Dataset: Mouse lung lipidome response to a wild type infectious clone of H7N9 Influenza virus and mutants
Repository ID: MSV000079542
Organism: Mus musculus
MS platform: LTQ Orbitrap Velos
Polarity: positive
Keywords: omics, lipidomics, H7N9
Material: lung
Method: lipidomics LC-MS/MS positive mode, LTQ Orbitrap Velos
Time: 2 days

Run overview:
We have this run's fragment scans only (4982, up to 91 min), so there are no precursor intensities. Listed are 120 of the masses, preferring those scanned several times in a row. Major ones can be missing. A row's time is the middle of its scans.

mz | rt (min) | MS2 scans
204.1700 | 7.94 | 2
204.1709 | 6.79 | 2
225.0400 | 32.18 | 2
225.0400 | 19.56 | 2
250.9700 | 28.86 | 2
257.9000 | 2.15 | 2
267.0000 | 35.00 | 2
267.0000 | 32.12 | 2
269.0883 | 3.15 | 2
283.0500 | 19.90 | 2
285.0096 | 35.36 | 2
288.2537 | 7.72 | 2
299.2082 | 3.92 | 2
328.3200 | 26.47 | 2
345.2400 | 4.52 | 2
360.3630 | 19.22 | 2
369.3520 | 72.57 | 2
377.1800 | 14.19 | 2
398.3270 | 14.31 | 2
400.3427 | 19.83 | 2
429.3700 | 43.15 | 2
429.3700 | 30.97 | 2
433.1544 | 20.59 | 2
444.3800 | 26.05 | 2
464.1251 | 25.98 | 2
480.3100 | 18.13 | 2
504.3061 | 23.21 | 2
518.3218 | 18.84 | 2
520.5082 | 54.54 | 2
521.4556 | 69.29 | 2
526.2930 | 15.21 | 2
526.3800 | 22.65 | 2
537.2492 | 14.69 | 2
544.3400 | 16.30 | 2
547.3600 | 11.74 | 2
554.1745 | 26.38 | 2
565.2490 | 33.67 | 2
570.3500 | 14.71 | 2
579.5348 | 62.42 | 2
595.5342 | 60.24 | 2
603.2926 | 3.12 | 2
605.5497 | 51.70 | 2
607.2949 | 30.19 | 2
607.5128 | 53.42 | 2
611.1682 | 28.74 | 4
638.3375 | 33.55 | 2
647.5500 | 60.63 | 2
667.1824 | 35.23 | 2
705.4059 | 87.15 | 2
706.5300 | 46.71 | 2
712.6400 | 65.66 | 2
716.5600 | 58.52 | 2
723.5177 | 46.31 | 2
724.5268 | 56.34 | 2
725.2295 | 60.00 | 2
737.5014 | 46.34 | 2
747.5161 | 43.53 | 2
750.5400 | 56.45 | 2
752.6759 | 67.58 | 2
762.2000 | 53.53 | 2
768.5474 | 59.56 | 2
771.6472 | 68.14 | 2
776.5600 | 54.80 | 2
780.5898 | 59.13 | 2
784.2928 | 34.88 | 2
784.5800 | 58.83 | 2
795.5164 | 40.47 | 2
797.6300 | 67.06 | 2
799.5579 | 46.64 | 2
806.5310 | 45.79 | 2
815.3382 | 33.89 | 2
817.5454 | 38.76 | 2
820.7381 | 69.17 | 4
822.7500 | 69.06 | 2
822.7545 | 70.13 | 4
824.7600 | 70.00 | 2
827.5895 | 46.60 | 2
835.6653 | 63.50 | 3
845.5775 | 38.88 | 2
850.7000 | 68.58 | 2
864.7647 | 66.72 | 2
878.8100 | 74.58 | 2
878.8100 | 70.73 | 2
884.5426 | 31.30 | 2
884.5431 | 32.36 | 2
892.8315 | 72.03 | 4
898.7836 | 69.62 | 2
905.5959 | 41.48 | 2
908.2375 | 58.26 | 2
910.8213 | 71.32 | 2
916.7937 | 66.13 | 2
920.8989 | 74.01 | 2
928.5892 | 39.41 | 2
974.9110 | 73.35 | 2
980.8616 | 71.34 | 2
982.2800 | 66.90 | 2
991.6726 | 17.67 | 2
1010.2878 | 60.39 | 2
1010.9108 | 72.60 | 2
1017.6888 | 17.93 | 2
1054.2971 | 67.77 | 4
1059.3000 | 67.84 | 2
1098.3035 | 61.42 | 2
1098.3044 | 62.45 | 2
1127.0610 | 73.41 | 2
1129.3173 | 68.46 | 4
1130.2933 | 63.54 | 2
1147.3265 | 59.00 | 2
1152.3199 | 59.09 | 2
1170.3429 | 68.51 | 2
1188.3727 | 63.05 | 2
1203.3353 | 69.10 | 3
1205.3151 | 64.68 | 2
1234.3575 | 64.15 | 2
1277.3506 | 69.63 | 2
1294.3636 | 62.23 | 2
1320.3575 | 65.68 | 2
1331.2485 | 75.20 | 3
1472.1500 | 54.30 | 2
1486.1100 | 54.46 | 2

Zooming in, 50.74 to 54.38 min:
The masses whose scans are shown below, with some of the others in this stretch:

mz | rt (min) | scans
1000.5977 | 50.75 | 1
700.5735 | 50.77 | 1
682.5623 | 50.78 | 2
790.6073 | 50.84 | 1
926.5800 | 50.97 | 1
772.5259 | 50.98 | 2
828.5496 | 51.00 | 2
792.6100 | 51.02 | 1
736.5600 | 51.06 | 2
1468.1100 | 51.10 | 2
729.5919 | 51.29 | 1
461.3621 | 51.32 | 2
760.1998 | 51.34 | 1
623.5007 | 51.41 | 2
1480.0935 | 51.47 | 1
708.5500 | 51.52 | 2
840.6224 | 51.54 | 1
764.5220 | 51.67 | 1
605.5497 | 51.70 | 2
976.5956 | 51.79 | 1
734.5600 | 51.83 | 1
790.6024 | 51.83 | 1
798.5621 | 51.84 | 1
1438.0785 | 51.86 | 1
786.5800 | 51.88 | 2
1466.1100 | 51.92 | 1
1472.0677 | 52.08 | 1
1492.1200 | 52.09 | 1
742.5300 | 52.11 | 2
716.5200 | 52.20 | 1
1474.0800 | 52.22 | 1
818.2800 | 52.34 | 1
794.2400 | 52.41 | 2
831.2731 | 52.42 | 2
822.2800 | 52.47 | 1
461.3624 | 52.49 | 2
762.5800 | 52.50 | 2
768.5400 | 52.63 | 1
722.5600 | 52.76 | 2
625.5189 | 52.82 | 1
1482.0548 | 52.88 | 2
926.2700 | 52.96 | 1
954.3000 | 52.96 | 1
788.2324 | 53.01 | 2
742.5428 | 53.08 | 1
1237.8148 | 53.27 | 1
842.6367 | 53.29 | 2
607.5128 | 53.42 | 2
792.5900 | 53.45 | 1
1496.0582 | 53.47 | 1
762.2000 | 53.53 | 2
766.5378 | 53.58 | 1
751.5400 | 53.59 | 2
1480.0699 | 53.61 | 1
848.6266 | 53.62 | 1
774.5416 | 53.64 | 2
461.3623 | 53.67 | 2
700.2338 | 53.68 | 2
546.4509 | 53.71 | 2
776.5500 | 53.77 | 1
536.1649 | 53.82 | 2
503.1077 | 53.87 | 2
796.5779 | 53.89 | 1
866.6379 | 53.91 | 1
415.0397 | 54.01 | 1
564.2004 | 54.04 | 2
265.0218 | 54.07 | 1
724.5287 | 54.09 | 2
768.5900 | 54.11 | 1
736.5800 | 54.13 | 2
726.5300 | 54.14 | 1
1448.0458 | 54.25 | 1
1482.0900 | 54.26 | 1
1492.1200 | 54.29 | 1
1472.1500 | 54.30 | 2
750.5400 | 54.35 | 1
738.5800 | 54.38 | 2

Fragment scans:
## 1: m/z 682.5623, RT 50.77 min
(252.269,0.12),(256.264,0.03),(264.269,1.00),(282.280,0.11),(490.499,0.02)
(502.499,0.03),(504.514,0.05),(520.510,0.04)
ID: Ion C40H76NO7+, likely [M+H-H2O]+ of C40H77NO8; structure open. Confidence 0.99. Class: Sphingolipids.
Peak assignments:
  252.269 = C17H34N+
  264.269 = C18H34N+
  282.280 = C18H36NO+
  504.514 = C34H66NO+ (C6H10O6 lost)

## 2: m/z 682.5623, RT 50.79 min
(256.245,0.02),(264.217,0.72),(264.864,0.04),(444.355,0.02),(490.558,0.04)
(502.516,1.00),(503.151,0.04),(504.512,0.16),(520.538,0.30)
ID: The ion is C40H76NO7+. A better scan would help confirm this.

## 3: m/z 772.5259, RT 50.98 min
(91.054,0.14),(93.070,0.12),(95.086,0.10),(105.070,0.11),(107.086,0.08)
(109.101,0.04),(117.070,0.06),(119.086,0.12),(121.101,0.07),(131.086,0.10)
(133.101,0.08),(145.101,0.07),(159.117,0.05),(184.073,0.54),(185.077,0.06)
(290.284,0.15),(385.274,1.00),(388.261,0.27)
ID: The ion is C45H75NO7P+. Confidence 0.99. Class: Glycerophospholipids.
Peak assignments:
  91.054 = C7H7+
  93.070 = C7H9+
  95.086 = C7H11+
  105.070 = C8H9+
  107.086 = C8H11+
  109.101 = C8H13+
  117.070 = C9H9+
  119.086 = C9H11+
  121.101 = C9H13+
  131.086 = C10H11+
  133.101 = C10H13+
  145.101 = C11H13+
  159.117 = C12H15+
  184.073 = C5H15NO4P+
  290.284 = C20H36N+
  385.274 = C25H37O3+
  388.261 = C20H39NO4P+

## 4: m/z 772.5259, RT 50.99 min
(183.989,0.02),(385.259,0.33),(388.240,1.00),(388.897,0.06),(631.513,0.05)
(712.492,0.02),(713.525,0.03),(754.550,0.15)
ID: Probably PE O-40:9, C45H74NO7P, as [M+H]+. A better scan would help confirm this. Confidence 0.89.

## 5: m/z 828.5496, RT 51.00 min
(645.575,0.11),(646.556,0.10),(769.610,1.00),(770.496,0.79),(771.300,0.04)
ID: The ion is C46H80NNaO8P+. A better scan would help confirm this. Much of the strong signal is not assigned to this ion.

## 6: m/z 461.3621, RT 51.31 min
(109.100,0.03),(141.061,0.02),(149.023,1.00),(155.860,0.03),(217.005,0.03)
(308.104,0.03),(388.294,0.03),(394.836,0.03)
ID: Ion formula probably C29H49O4+. Confidence 0.61.
Peak assignments:
  149.023 = C8H5O3+
Ranked candidates for C29H48O4 [M+H]+:
  1-O-decyl 2-O-undecyl benzene-1,2-dicarboxylate, CCCCCCCCCCCOC(=O)c1ccccc1C(=O)OCCCCCCCCCC: 16%
  1-O-decyl 2-O-(9-methyldecyl) benzene-1,2-dicarboxylate, CCCCCCCCCCOC(=O)c1ccccc1C(=O)OCCCCCCCCC(C)C: 5%
  1-O-hexadecyl 2-O-(3-methylbutyl) benzene-1,2-dicarboxylate, CCCCCCCCCCCCCCCCOC(=O)c1ccccc1C(=O)OCCC(C)C: 4%
  2-O-hexan-3-yl 1-O-pentadecyl benzene-1,2-dicarboxylate, CCCCCCCCCCCCCCCOC(=O)c1ccccc1C(=O)OC(CC)CCC: 3%
  2-O-(8-methylnonyl) 1-O-undecyl benzene-1,2-dicarboxylate, CCCCCCCCCCCOC(=O)c1ccccc1C(=O)OCCCCCCCC(C)C: 3%
  none of these: 69%

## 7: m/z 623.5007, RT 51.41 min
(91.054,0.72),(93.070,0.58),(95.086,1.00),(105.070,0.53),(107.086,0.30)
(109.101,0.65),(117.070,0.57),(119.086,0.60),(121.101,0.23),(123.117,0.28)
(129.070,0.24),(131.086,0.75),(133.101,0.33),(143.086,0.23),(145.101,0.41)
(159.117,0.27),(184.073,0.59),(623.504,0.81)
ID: Level 4: C41H67O4+.
Peak assignments:
  91.054 = C7H7+
  93.070 = C7H9+
  95.086 = C7H11+
  105.070 = C8H9+
  107.086 = C8H11+
  109.101 = C8H13+
  117.070 = C9H9+
  119.086 = C9H11+
  121.101 = C9H13+
  123.117 = C9H15+
  129.070 = C10H9+
  131.086 = C10H11+
  133.101 = C10H13+
  143.086 = C11H11+
  145.101 = C11H13+
  159.117 = C12H15+
  623.504 = precursor

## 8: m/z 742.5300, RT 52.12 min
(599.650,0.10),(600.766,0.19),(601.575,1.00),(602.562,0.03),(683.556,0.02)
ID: The ion is C41H75NO8P+. What was isolated is the M+2 isotope of that ion.

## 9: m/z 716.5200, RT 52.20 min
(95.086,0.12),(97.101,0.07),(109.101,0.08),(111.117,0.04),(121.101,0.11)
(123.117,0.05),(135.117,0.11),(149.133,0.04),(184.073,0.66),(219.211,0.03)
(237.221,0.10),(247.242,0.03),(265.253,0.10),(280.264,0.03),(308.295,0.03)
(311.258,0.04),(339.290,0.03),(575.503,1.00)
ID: The ion is C39H75NO8P+. Confidence 1.00. Class: Glycerophospholipids.
Peak assignments:
  95.086 = C7H11+
  97.101 = C7H13+
  109.101 = C8H13+
  111.117 = C8H15+
  121.101 = C9H13+
  123.117 = C9H15+
  135.117 = C10H15+
  149.133 = C11H17+
  184.073 = C5H15NO4P+
  237.221 = C16H29O+
  265.253 = C18H33O+
  575.503 = C37H67O4+ (C2H8NO4P lost)

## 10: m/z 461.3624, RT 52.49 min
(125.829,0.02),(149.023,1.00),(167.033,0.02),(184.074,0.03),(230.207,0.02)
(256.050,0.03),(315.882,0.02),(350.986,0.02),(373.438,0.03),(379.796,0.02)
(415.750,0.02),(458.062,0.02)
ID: Ion formula probably C29H49O4+. A better scan would help confirm this. Confidence 0.75.
Peak assignments:
  149.023 = C8H5O3+
Ranked candidates for C29H48O4 [M+H]+:
  1-O-decyl 2-O-undecyl benzene-1,2-dicarboxylate, CCCCCCCCCCCOC(=O)c1ccccc1C(=O)OCCCCCCCCCC: 12%
  1-O-decyl 2-O-(9-methyldecyl) benzene-1,2-dicarboxylate, CCCCCCCCCCOC(=O)c1ccccc1C(=O)OCCCCCCCCC(C)C: 5%
  1-O-hexadecyl 2-O-(3-methylbutyl) benzene-1,2-dicarboxylate, CCCCCCCCCCCCCCCCOC(=O)c1ccccc1C(=O)OCCC(C)C: 4%
  2-O-(8-methylnonyl) 1-O-undecyl benzene-1,2-dicarboxylate, CCCCCCCCCCCOC(=O)c1ccccc1C(=O)OCCCCCCCC(C)C: 3%
  2-O-hexan-3-yl 1-O-pentadecyl benzene-1,2-dicarboxylate, CCCCCCCCCCCCCCCOC(=O)c1ccccc1C(=O)OC(CC)CCC: 3%
  none of these: 73%

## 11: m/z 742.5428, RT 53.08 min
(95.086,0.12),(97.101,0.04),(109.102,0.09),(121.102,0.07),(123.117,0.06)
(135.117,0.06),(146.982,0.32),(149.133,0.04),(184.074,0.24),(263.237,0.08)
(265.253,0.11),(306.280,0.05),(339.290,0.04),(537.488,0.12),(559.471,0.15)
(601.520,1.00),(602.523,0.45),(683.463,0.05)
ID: The ion is C41H77NO8P+. Confidence 1.00. Class: Glycerophospholipids.
Peak assignments:
  95.086 = C7H11+
  97.101 = C7H13+
  109.102 = C8H13+
  121.102 = C9H13+
  123.117 = C9H15+
  135.117 = C10H15+
  149.133 = C11H17+
  184.074 = C5H15NO4P+
  263.237 = C18H31O+
  265.253 = C18H33O+
  306.280 = C20H36NO+
  537.488 = C34H65O4+
  559.471 = C36H63O4+ (C5H14NO4P lost)
  601.520 = C39H69O4+ (C2H8NO4P lost)
  683.463 = C38H68O8P+ (C3H9N lost)

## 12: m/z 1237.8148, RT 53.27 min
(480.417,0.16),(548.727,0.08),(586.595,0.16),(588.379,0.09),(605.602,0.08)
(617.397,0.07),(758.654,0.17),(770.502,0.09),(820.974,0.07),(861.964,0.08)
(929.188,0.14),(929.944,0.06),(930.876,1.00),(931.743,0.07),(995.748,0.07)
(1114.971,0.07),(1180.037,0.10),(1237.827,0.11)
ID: Ion formula probably C63H117N2O21+. Confidence 0.56.
Peak assignments:
  758.654 = C44H88NO8+
  995.748 = C56H103N2O12+
  1237.827 = precursor
Ranked candidates for C63H116N2O21 [M+H]+:
  GM3 d18:1/22:0, CCCCCCCCCCCCCC=CC(O)C(COC1OC(CO)C(OC2OC(CO)C(O)C(OC3(C(=O)O)CC(O)C(NC(C)=O)C(C(O)C(O)CO)O3)C2O)C(O)C1O)NC(=O)CCCCCCCCCCCCCCCCCCCCC: 15%
  GM3 d20:1/20:0, CCCCCCCCCCCCCCCC=CC(O)C(COC1OC(CO)C(OC2OC(CO)C(O)C(OC3(C(=O)O)CC(O)C(NC(C)=O)C(C(O)C(O)CO)O3)C2O)C(O)C1O)NC(=O)CCCCCCCCCCCCCCCCCCC: 4%
  GM3 d20:0/20:1, CCCCCCCCC=CCCCCCCCCCC(=O)NC(COC1OC(CO)C(OC2OC(CO)C(O)C(OC3(C(=O)O)CC(O)C(NC(C)=O)C(C(O)C(O)CO)O3)C2O)C(O)C1O)C(O)CCCCCCCCCCCCCCCCC: 4%
  GM3 d18:0/22:1, CCCCCCCCC=CCCCCCCCCCCCC(=O)NC(COC1OC(CO)C(OC2OC(CO)C(O)C(OC3(C(=O)O)CC(O)C(NC(C)=O)C(C(O)C(O)CO)O3)C2O)C(O)C1O)C(O)CCCCCCCCCCCCCCC: 4%
  none of these: 73%

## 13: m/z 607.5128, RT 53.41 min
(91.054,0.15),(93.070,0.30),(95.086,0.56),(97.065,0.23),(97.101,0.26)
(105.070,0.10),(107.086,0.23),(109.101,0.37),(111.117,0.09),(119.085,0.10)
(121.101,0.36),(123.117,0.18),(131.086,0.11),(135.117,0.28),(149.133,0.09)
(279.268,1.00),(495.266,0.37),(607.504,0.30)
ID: Ion formula probably C41H67O3+.
Peak assignments:
  91.054 = C7H7+
  93.070 = C7H9+
  95.086 = C7H11+
  97.065 = C6H9O+
  97.101 = C7H13+
  105.070 = C8H9+
  107.086 = C8H11+
  109.101 = C8H13+
  111.117 = C8H15+
  119.085 = C9H11+
  121.101 = C9H13+
  123.117 = C9H15+
  131.086 = C10H11+
  135.117 = C10H15+
  149.133 = C11H17+
  279.268 = C19H35O+
  607.504 = precursor

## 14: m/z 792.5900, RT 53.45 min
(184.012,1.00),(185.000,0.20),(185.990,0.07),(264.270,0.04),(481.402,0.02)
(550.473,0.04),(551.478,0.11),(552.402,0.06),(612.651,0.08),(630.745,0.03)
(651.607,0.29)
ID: Ion formula probably C46H83NO7P+.

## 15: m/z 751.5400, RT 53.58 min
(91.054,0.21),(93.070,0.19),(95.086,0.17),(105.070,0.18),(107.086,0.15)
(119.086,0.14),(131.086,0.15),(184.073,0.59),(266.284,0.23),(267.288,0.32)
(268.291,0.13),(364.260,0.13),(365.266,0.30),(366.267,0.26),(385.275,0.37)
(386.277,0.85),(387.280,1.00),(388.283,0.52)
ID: Low-mass fragments fit 131.086 C10H11+, 119.086 C9H11+, 107.086 C8H11+, 105.070 C8H9+, 95.086 C7H11+, 93.070 C7H9+, 91.054 C7H7+. Commonly read as 91.054 (benzyl or tropylium), though other structures fit. Formula: undetermined. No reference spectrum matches.

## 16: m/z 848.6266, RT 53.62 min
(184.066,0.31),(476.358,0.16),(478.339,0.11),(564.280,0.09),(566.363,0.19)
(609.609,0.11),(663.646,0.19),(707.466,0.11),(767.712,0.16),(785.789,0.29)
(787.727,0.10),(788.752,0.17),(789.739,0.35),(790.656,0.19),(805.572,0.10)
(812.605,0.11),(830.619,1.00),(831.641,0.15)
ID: Ion formula probably C49H86NO10+.

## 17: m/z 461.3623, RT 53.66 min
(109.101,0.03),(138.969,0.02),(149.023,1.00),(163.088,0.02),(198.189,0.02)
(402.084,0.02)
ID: Ion formula probably C29H49O4+. Confidence 0.72. Class: Benzene and substituted derivatives.
Peak assignments:
  149.023 = C8H5O3+
Ranked candidates for C29H48O4 [M+H]+:
  1-O-decyl 2-O-undecyl benzene-1,2-dicarboxylate, CCCCCCCCCCCOC(=O)c1ccccc1C(=O)OCCCCCCCCCC: 17%
  1-O-decyl 2-O-(9-methyldecyl) benzene-1,2-dicarboxylate, CCCCCCCCCCOC(=O)c1ccccc1C(=O)OCCCCCCCCC(C)C: 7%
  1-O-hexadecyl 2-O-(3-methylbutyl) benzene-1,2-dicarboxylate, CCCCCCCCCCCCCCCCOC(=O)c1ccccc1C(=O)OCCC(C)C: 5%
  2-O-(8-methylnonyl) 1-O-undecyl benzene-1,2-dicarboxylate, CCCCCCCCCCCOC(=O)c1ccccc1C(=O)OCCCCCCCC(C)C: 4%
  2-O-hexan-3-yl 1-O-pentadecyl benzene-1,2-dicarboxylate, CCCCCCCCCCCCCCCOC(=O)c1ccccc1C(=O)OC(CC)CCC: 4%
  none of these: 63%

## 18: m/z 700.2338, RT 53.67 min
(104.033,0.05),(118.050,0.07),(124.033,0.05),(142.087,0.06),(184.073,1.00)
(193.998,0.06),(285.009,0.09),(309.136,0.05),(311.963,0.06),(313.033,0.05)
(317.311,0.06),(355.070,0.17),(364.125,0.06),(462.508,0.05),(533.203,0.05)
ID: Low-mass fragments fit 142.087 C7H12NO2+, 118.050 C4H8NO3+. Formula: undetermined. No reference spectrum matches.

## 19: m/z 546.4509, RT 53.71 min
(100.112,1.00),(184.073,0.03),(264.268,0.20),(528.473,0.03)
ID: Ion formula probably C34H60NO4+. Confidence 0.64.
Peak assignments:
  100.112 = C6H14N+
  264.268 = C18H34N+

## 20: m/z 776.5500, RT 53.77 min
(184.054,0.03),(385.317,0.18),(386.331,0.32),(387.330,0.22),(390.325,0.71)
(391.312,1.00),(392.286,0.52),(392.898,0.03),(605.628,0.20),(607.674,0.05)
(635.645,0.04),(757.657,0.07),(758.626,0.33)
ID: Ion formula probably C45H77NO7P+. What was isolated is the M+2 isotope of that ion. Confidence 0.63.

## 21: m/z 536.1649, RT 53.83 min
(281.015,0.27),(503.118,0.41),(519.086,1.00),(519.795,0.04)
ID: Reads as siloxane background ion. A better scan would help confirm this. Confidence 0.93.

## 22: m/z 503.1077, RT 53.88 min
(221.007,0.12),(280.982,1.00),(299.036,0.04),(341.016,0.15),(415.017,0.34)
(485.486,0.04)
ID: Reads as siloxane background ion. A better scan would help confirm this. Confidence 0.93.

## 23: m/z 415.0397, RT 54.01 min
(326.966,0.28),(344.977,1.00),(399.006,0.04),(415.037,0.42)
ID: Reads as inorganic or metal-containing ion. Confidence 0.80.

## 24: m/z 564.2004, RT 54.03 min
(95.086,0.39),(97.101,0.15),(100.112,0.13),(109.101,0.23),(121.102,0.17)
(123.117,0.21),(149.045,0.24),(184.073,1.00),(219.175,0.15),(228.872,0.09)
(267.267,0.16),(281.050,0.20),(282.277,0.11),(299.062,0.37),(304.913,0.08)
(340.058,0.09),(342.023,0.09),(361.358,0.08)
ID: Low-mass fragments fit 123.117 C9H15+, 121.102 C9H13+, 109.101 C8H13+, 100.112 C6H14N+, 97.101 C7H13+, 95.086 C7H11+. Formula: undetermined. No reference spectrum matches.

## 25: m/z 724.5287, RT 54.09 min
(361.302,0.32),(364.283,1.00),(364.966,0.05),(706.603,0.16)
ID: The ion is C41H75NO7P+. A better scan would help confirm this.

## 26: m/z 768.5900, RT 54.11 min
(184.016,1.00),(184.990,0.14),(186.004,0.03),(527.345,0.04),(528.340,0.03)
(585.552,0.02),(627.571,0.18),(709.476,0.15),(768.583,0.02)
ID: Ion C44H83NO7P+, likely [M+H]+ of C44H82NO7P; structure open. Confidence 0.72.
Peak assignments:
  184.016 = C7H7NO3P+
  627.571 = C42H75O3+ (C2H8NO4P lost)
  768.583 = precursor

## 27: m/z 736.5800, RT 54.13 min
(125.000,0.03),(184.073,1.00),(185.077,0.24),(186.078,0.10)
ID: A weak lead: PC O-32:0;O, C40H82NO8P, [M+H]+. Confidence 0.83.
Peak assignments:
  184.073 = C5H15NO4P+

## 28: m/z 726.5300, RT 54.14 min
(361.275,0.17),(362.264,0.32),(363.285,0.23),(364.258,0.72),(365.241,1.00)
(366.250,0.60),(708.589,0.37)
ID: Ion formula probably C41H75NO7P+. What was isolated is the M+2 isotope of that ion.

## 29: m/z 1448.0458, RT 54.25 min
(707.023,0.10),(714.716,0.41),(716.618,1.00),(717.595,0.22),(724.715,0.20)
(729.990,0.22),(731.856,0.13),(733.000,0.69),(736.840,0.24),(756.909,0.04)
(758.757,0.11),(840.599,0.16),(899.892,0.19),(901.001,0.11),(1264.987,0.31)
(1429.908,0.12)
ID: The ion is C82H149N2O14P2+. Another ion of the same compound would help confirm this. Much of the strong signal is not assigned to this ion.

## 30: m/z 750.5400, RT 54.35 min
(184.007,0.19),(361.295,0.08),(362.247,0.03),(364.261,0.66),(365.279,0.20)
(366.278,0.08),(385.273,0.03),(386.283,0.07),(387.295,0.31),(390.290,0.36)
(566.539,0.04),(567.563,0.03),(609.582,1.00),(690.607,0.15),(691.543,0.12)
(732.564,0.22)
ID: Ion formula probably C43H77NO7P+. A better scan would help confirm this. Confidence 0.74.
Peak assignments:
  364.261 = C18H39NO4P+
  387.295 = C28H37N+•
  691.543 = C42H76O5P+ (CHNO2 lost)

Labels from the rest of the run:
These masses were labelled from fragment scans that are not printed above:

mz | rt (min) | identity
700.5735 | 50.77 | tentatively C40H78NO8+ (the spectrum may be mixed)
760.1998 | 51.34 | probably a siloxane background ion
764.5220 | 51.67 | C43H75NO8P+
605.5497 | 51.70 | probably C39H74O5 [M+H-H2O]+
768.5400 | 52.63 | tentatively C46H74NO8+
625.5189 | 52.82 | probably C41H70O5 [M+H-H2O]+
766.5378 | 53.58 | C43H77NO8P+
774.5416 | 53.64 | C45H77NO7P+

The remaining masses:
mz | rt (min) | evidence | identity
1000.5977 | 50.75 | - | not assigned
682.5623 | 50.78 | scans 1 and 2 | probably C40H77NO8 [M+H-H2O]+
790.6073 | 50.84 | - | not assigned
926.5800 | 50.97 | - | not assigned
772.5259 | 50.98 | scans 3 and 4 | likely PE O-40:9, C45H74NO7P [M+H]+
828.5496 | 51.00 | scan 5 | probably C46H80NNaO8P+ (the spectrum may be mixed)
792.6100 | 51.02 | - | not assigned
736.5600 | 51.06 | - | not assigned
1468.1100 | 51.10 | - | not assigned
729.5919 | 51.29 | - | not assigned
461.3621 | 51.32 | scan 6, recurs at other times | tentatively C29H49O4+ (perhaps background, or a peak's tail)
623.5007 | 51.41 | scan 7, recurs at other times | C41H67O4+ (perhaps background, or a peak's tail)
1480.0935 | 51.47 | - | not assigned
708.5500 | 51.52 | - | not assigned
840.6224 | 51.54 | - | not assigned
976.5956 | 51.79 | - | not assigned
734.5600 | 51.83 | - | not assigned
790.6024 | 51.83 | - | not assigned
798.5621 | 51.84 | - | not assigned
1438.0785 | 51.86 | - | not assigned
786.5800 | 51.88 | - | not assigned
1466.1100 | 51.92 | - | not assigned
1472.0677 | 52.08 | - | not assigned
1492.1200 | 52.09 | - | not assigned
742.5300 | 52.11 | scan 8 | perhaps an isotope peak of C41H75NO8P+
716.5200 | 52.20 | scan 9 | C39H75NO8P+
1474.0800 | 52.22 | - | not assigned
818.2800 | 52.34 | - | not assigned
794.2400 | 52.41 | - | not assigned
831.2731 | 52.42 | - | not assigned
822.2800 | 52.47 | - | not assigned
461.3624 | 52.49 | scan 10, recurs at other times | tentatively C29H49O4+ (perhaps background, or a peak's tail)
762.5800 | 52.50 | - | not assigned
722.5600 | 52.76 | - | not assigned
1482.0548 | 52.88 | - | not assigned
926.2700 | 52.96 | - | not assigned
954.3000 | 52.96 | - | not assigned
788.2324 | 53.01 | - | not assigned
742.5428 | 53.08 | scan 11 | C41H77NO8P+
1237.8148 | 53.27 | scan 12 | tentatively C63H117N2O21+
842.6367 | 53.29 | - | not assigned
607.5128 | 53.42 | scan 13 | tentatively C41H67O3+
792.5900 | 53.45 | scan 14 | tentatively C46H83NO7P+
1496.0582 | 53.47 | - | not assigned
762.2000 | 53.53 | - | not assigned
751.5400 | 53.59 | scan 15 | not assigned
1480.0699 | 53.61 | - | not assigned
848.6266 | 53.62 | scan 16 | tentatively C49H86NO10+
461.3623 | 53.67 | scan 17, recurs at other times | tentatively C29H49O4+ (perhaps background, or a peak's tail)
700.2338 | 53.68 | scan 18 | not assigned
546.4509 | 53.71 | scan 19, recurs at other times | tentatively C34H60NO4+ (perhaps background, or a peak's tail)
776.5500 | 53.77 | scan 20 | perhaps an isotope peak of C45H77NO7P+
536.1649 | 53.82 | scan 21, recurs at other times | probably a siloxane background ion (perhaps background, or a peak's tail)
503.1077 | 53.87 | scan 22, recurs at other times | probably a siloxane background ion (perhaps background, or a peak's tail)
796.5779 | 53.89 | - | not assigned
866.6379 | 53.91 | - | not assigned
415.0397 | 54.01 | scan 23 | probably an inorganic or metal-containing ion
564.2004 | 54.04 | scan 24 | not assigned
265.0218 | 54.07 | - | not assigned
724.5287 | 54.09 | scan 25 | probably C41H75NO7P+
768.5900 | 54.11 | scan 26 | probably C44H82NO7P [M+H]+
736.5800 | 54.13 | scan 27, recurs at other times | tentatively PC O-32:0;O, C40H82NO8P [M+H]+ (perhaps background, or a peak's tail)
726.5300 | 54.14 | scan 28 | perhaps an isotope peak of C41H75NO7P+
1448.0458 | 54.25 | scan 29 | probably C82H149N2O14P2+ (the spectrum may be mixed)
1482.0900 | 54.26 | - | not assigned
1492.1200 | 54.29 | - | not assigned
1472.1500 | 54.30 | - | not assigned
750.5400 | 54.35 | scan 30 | tentatively C43H77NO7P+
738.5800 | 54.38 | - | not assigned